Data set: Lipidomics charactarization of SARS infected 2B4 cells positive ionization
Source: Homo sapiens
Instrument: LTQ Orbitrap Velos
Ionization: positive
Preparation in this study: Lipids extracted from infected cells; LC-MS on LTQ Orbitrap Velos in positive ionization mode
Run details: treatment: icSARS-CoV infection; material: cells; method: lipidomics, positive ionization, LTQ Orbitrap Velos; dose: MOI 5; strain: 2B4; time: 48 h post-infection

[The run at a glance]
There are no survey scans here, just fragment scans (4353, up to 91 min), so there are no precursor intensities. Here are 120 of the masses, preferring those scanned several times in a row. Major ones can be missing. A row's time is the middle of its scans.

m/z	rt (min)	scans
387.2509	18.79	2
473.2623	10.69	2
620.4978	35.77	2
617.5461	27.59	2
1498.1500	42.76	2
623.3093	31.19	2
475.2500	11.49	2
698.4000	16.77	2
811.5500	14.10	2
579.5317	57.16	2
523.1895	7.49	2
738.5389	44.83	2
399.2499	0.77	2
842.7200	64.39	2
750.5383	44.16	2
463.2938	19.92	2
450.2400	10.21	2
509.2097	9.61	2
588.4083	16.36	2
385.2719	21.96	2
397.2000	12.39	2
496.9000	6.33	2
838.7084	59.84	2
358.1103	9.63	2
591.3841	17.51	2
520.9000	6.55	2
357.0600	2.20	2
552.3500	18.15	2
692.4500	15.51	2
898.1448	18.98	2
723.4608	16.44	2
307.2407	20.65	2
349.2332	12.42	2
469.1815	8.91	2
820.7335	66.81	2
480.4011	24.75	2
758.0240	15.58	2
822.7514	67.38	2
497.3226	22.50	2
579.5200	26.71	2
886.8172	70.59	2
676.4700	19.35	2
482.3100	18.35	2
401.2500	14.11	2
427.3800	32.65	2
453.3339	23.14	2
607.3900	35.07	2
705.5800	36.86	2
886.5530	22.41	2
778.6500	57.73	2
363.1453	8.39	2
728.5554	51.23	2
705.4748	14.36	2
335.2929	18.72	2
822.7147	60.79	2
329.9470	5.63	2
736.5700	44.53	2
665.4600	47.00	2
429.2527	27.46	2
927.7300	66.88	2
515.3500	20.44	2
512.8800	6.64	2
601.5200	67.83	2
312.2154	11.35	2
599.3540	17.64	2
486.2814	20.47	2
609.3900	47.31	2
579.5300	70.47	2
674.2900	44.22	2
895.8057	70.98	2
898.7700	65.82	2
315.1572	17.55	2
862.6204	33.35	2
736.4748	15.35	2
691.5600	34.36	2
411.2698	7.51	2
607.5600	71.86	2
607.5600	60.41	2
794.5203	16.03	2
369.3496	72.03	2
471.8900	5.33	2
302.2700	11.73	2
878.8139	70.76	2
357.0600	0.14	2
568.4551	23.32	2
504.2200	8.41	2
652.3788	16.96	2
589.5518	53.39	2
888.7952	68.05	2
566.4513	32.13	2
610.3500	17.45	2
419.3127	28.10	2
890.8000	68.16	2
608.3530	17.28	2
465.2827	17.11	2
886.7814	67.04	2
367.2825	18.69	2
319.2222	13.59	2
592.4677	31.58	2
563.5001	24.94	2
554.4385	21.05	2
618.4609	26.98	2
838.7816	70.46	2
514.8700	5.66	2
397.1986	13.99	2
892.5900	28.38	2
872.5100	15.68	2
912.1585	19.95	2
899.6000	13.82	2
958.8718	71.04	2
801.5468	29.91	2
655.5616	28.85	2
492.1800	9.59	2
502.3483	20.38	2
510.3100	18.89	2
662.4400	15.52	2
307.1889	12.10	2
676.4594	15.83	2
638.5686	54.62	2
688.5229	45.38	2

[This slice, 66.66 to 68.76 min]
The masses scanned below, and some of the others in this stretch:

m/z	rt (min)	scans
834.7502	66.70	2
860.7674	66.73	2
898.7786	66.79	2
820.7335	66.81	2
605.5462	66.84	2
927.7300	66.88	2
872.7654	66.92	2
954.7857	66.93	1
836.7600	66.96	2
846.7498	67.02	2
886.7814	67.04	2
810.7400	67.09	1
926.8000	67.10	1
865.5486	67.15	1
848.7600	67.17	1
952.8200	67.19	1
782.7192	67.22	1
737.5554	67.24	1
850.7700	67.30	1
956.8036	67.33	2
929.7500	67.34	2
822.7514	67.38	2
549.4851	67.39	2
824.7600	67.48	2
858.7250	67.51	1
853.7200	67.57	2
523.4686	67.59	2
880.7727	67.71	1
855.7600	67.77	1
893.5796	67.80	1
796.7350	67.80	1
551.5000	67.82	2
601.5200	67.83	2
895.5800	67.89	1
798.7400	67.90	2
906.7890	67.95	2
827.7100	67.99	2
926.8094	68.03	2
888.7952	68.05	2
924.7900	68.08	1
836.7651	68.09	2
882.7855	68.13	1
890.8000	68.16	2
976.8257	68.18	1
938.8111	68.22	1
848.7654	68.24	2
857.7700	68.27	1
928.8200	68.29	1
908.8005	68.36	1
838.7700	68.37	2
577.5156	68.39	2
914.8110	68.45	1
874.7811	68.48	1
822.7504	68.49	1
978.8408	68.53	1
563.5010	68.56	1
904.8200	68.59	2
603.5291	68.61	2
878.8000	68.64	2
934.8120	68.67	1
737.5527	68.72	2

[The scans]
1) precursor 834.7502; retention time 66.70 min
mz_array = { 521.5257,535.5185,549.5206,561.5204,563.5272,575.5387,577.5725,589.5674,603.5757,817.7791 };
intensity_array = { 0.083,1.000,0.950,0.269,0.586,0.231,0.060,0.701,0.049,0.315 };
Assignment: Ion formula probably C52H100NO6+. A better scan would help confirm this. (p = 0.70).
Fragment ions: m/z 521.5257 C35H69O2+; m/z 549.5206 C36H69O3+; m/z 561.5204 C37H69O3+; m/z 575.5387 C38H71O3+

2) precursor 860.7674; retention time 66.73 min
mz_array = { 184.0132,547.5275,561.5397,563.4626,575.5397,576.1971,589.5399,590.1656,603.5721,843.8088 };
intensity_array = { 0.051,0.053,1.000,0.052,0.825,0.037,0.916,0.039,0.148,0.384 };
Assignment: Ion formula C54H102NO6+; adduct and structure open. (p = 0.97). Likely class: Glycerolipids. A better scan would help confirm this.
Fragment ions: m/z 563.4626 C35H63O5+; m/z 575.5397 C38H71O3+

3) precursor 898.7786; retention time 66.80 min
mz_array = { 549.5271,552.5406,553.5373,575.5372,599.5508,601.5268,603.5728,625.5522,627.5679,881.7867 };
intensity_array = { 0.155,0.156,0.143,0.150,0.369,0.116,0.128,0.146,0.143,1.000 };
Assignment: Ion formula probably C57H104NO6+.

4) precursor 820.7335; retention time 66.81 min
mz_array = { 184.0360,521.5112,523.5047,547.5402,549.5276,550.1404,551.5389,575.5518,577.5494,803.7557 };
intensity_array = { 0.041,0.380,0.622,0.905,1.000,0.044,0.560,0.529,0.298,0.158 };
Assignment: Ion formula probably C51H98NO6+.

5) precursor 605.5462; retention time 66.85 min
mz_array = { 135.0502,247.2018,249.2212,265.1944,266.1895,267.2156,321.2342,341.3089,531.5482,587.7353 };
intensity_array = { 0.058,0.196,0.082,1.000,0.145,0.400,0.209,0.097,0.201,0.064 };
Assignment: C39H73O4+; most likely C39H74O5 as [M+H-H2O]+. No structure assigned. (p = 0.88). Likely class: Glycerolipids. A better scan would help confirm this.
Fragment ions: m/z 249.2212 C17H29O+; m/z 265.1944 C20H25+; m/z 531.5482 C37H71O+

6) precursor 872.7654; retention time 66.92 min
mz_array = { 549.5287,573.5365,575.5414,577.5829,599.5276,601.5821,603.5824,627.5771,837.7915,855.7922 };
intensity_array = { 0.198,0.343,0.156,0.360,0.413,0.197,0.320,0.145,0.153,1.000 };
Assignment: Ion formula probably C55H102NO6+.

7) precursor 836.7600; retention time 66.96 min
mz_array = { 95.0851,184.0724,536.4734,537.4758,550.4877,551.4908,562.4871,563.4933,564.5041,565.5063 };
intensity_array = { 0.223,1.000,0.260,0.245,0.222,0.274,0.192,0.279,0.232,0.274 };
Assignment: By mass alone: 95.0851 C7H11+. No formula scored well. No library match.

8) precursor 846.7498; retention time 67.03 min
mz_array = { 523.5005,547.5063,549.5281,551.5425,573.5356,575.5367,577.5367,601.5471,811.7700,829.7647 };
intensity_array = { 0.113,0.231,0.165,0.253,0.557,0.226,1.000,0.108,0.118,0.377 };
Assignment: Ion formula C53H100NO6+; adduct and structure open. A better scan would help confirm this.

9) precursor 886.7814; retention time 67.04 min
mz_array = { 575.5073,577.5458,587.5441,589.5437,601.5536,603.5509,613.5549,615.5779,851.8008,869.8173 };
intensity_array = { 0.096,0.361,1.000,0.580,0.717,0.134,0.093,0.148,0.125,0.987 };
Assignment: Ion formula probably C56H104NO6+. A better scan would help confirm this.

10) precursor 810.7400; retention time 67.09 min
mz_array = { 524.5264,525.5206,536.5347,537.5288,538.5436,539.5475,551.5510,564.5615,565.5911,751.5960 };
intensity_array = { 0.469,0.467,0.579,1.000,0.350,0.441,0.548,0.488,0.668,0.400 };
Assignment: Ion formula probably C50H98NO6+. The selected precursor is its M+2 isotope peak.

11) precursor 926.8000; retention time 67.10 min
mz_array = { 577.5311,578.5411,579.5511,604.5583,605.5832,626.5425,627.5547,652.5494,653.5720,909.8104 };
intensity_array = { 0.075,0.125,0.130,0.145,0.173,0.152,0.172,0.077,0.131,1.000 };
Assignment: Ion formula probably C59H106NO6+. The selected precursor is its M+2 isotope peak.

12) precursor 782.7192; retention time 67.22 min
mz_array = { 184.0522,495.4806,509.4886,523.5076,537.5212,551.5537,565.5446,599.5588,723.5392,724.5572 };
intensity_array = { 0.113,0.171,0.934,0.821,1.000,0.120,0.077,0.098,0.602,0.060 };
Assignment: Ion formula probably C48H96NO6+.
Fragment ions: m/z 509.4886 C33H65O3+; m/z 523.5076 C34H67O3+; m/z 537.5212 C35H69O3+; m/z 599.5588 C37H75O5+

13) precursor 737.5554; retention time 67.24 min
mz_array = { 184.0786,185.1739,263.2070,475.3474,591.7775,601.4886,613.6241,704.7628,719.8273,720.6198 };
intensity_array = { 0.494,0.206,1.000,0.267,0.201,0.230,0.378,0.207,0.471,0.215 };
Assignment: Ion formula probably C42H78N2O6P+. A better scan would help confirm this.

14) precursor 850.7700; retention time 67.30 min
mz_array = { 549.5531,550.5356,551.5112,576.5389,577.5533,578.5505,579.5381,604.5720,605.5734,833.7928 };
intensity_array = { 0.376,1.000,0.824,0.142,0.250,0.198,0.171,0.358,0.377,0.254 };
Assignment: Ion formula probably C53H102NO6+. The selected precursor is its M+2 isotope peak.

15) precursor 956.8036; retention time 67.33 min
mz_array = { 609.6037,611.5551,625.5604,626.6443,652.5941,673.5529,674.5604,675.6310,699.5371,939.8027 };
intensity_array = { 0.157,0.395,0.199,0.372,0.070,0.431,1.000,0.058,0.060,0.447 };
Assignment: Ion formula probably C63H106NO5+. A better scan would help confirm this. (p = 0.65).
Fragment ions: m/z 611.5551 C45H71+; m/z 626.6443 C40H84NO3+; m/z 673.5529 C46H73O3+; m/z 674.5604 C46H74O3+•; m/z 939.8027 C63H105NO4+•

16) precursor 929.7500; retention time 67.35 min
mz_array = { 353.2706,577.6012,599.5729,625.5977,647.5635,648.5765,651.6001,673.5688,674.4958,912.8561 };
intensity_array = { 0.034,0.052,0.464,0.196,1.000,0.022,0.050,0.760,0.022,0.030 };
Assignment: Ion formula C59H102NaO6+; adduct and structure open. (p = 0.97). Likely class: Glycerolipids. A better scan would help confirm this.
Fragment ions: m/z 651.6001 C43H80NaO2+; m/z 673.5688 C41H78NaO5+

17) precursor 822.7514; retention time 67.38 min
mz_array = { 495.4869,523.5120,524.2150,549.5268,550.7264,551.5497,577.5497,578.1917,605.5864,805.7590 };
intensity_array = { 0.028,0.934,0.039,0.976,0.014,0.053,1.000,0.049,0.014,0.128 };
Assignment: Ion formula C51H100NO6+; adduct and structure open. A better scan would help confirm this.

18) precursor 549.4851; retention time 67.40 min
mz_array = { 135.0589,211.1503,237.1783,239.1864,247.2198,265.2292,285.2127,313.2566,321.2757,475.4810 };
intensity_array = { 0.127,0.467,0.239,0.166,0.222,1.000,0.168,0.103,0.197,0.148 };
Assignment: Ion formula C35H65O4+; adduct and structure open. A better scan would help confirm this. Some main peaks are unassigned, so the spectrum may be mixed.

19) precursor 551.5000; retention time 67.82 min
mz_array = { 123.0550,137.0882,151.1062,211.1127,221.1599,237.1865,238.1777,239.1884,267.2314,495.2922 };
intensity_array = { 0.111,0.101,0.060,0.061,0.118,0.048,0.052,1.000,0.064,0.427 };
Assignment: Ion formula C35H67O4+; adduct and structure open. A better scan would help confirm this.

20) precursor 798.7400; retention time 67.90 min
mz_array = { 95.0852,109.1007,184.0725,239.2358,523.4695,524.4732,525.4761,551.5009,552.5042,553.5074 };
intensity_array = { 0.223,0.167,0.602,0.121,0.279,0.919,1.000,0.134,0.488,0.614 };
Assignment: By mass alone: 109.1007 C8H13+, 95.0852 C7H11+. No formula scored well. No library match.

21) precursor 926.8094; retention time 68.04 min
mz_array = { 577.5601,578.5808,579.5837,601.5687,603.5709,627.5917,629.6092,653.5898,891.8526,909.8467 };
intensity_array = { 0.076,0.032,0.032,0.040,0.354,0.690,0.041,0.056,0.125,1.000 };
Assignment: Ion formula C59H108NO6+; adduct and structure open. A better scan would help confirm this. Some main peaks are unassigned, so the spectrum may be mixed.

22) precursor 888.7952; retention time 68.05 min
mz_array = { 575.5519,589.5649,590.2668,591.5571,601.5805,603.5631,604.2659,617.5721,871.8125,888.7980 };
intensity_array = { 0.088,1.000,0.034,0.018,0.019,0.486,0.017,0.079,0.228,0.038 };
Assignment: Ion formula probably C56H106NO6+. A better scan would help confirm this.

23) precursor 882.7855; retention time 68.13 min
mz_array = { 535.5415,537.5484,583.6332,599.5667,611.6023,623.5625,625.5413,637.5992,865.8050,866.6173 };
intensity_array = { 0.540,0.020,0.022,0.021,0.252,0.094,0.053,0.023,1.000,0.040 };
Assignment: Ion formula probably C57H104NO5+. A better scan would help confirm this. Some main peaks are unassigned, so the spectrum may be mixed.

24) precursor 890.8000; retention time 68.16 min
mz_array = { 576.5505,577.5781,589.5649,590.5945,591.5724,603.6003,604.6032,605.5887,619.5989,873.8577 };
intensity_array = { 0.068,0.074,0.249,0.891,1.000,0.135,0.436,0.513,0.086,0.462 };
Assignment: Ion formula probably C56H106NO6+. The selected precursor is its M+2 isotope peak.

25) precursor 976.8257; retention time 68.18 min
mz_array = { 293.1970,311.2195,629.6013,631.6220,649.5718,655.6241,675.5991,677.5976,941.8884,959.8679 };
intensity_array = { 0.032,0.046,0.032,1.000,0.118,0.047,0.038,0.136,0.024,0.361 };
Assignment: Ion formula probably C63H110NO6+. A better scan would help confirm this. (p = 0.70).
Fragment ions: m/z 311.2195 C18H31O4+; m/z 649.5718 C41H77O5+

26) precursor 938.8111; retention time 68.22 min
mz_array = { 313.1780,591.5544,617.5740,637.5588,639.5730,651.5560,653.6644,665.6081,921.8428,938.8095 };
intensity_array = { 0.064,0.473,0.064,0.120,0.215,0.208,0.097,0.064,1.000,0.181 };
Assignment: Ion formula probably C60H108NO6+.

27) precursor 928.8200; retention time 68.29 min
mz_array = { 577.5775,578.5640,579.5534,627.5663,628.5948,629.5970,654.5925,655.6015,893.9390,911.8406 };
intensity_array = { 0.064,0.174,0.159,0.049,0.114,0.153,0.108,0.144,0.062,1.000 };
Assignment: Ion formula probably C59H108NO6+. The selected precursor is its M+2 isotope peak.

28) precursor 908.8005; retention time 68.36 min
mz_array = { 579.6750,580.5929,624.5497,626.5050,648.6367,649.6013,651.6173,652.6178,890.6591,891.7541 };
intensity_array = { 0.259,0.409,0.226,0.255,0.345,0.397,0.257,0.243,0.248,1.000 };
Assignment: Ion formula probably C59H106NO5+. A better scan would help confirm this.

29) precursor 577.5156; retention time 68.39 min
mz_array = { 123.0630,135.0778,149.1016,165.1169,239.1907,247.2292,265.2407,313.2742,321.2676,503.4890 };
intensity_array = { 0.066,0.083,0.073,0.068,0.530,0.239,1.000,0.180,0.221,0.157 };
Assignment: Ion formula C37H69O4+; adduct and structure open. A better scan would help confirm this.

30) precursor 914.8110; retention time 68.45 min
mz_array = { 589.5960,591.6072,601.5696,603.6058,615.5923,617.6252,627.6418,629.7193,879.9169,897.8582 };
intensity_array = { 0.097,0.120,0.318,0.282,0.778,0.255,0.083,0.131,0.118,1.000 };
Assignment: Ion formula probably C58H108NO6+.

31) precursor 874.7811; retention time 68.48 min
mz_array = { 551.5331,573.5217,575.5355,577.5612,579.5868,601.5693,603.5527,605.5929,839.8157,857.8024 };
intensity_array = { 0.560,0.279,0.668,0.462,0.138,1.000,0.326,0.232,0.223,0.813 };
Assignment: Ion formula probably C55H104NO6+.

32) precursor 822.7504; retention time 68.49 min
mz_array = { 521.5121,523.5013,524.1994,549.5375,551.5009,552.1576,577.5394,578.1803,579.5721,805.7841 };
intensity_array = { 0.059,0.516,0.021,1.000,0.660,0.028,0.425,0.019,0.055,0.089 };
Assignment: Ion formula C51H100NO6+; adduct and structure open.

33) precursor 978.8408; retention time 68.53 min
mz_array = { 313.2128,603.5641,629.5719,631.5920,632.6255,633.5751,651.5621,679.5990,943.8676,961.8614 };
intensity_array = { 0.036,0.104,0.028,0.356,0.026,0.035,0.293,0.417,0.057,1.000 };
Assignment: Ion formula probably C63H112NO6+. A better scan would help confirm this.

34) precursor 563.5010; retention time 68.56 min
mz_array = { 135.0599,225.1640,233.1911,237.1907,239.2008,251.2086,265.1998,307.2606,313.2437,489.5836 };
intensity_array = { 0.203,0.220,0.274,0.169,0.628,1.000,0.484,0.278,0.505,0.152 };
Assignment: Ion formula C36H67O4+; adduct and structure open. A better scan would help confirm this.

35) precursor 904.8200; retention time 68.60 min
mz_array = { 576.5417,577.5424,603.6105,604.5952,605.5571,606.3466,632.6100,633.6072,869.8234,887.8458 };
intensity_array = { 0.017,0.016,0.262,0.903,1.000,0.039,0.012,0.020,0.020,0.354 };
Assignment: Ion formula C57H108NO6+; adduct and structure open. The selected precursor is its M+2 isotope peak.

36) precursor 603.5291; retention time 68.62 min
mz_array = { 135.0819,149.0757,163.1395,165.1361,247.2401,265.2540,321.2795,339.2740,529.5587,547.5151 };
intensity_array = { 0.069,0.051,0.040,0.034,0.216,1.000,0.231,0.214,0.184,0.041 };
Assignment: Ion formula C39H71O4+; adduct and structure open. A better scan would help confirm this.

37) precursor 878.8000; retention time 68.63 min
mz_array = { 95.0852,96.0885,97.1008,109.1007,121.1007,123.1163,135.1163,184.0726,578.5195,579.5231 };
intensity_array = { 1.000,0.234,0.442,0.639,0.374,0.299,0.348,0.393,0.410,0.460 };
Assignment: By mass alone: 135.1163 C10H15+, 123.1163 C9H15+, 121.1007 C9H13+, 109.1007 C8H13+, 97.1008 C7H13+, 95.0852 C7H11+. No formula scored well. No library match.

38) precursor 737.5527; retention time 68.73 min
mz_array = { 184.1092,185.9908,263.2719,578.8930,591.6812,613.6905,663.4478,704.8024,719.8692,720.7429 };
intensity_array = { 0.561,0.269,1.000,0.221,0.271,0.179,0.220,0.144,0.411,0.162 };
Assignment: Ion formula probably C42H78N2O6P+. A better scan would help confirm this.

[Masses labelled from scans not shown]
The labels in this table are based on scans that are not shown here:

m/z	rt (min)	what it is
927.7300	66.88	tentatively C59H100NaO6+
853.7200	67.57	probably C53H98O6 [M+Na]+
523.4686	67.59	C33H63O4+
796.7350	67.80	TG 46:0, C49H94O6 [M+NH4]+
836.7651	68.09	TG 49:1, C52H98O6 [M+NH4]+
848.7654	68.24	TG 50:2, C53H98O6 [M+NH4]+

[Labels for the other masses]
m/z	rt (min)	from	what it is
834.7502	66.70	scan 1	tentatively C52H100NO6+
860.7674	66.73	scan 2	probably C54H102NO6+
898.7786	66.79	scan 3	tentatively C57H104NO6+
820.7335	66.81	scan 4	tentatively C51H98NO6+
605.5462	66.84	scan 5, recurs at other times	probably C39H74O5 [M+H-H2O]+ (perhaps background, or a peak's tail)
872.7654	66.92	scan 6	tentatively C55H102NO6+
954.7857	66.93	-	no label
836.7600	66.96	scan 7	no label
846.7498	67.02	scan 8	probably C53H100NO6+
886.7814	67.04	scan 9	tentatively C56H104NO6+
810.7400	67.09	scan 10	perhaps an isotope peak of C50H98NO6+
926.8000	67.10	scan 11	perhaps an isotope peak of C59H106NO6+
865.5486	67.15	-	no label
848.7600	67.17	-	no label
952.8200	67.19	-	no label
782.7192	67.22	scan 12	tentatively C48H96NO6+
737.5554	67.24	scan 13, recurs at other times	tentatively C42H78N2O6P+ (perhaps background, or a peak's tail)
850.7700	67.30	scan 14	perhaps an isotope peak of C53H102NO6+
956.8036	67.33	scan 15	tentatively C63H106NO5+
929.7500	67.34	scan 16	probably C59H102NaO6+
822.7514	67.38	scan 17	probably C51H100NO6+
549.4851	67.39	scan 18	probably C35H65O4+ (the spectrum may be mixed)
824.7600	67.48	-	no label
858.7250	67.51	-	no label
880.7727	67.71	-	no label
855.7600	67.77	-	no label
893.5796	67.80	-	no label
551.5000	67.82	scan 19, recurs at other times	probably C35H67O4+ (perhaps background, or a peak's tail)
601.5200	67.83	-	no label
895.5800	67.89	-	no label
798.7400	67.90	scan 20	no label
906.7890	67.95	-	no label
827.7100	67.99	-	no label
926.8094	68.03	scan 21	probably C59H108NO6+ (the spectrum may be mixed)
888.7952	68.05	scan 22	tentatively C56H106NO6+
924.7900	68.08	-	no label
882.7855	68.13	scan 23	tentatively C57H104NO5+ (the spectrum may be mixed)
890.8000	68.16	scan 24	perhaps an isotope peak of C56H106NO6+
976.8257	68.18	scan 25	tentatively C63H110NO6+
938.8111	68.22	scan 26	tentatively C60H108NO6+
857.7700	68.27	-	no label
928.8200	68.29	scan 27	perhaps an isotope peak of C59H108NO6+
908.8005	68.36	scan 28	tentatively C59H106NO5+
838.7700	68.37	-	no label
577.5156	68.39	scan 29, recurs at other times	probably C37H69O4+ (perhaps background, or a peak's tail)
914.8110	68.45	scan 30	tentatively C58H108NO6+
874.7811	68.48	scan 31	tentatively C55H104NO6+
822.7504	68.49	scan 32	probably C51H100NO6+
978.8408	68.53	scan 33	tentatively C63H112NO6+
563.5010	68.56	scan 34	probably C36H67O4+
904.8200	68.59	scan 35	perhaps an isotope peak of C57H108NO6+
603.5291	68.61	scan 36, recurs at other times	probably C39H71O4+ (perhaps background, or a peak's tail)
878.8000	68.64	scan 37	no label
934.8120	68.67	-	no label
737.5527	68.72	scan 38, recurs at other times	tentatively C42H78N2O6P+ (perhaps background, or a peak's tail)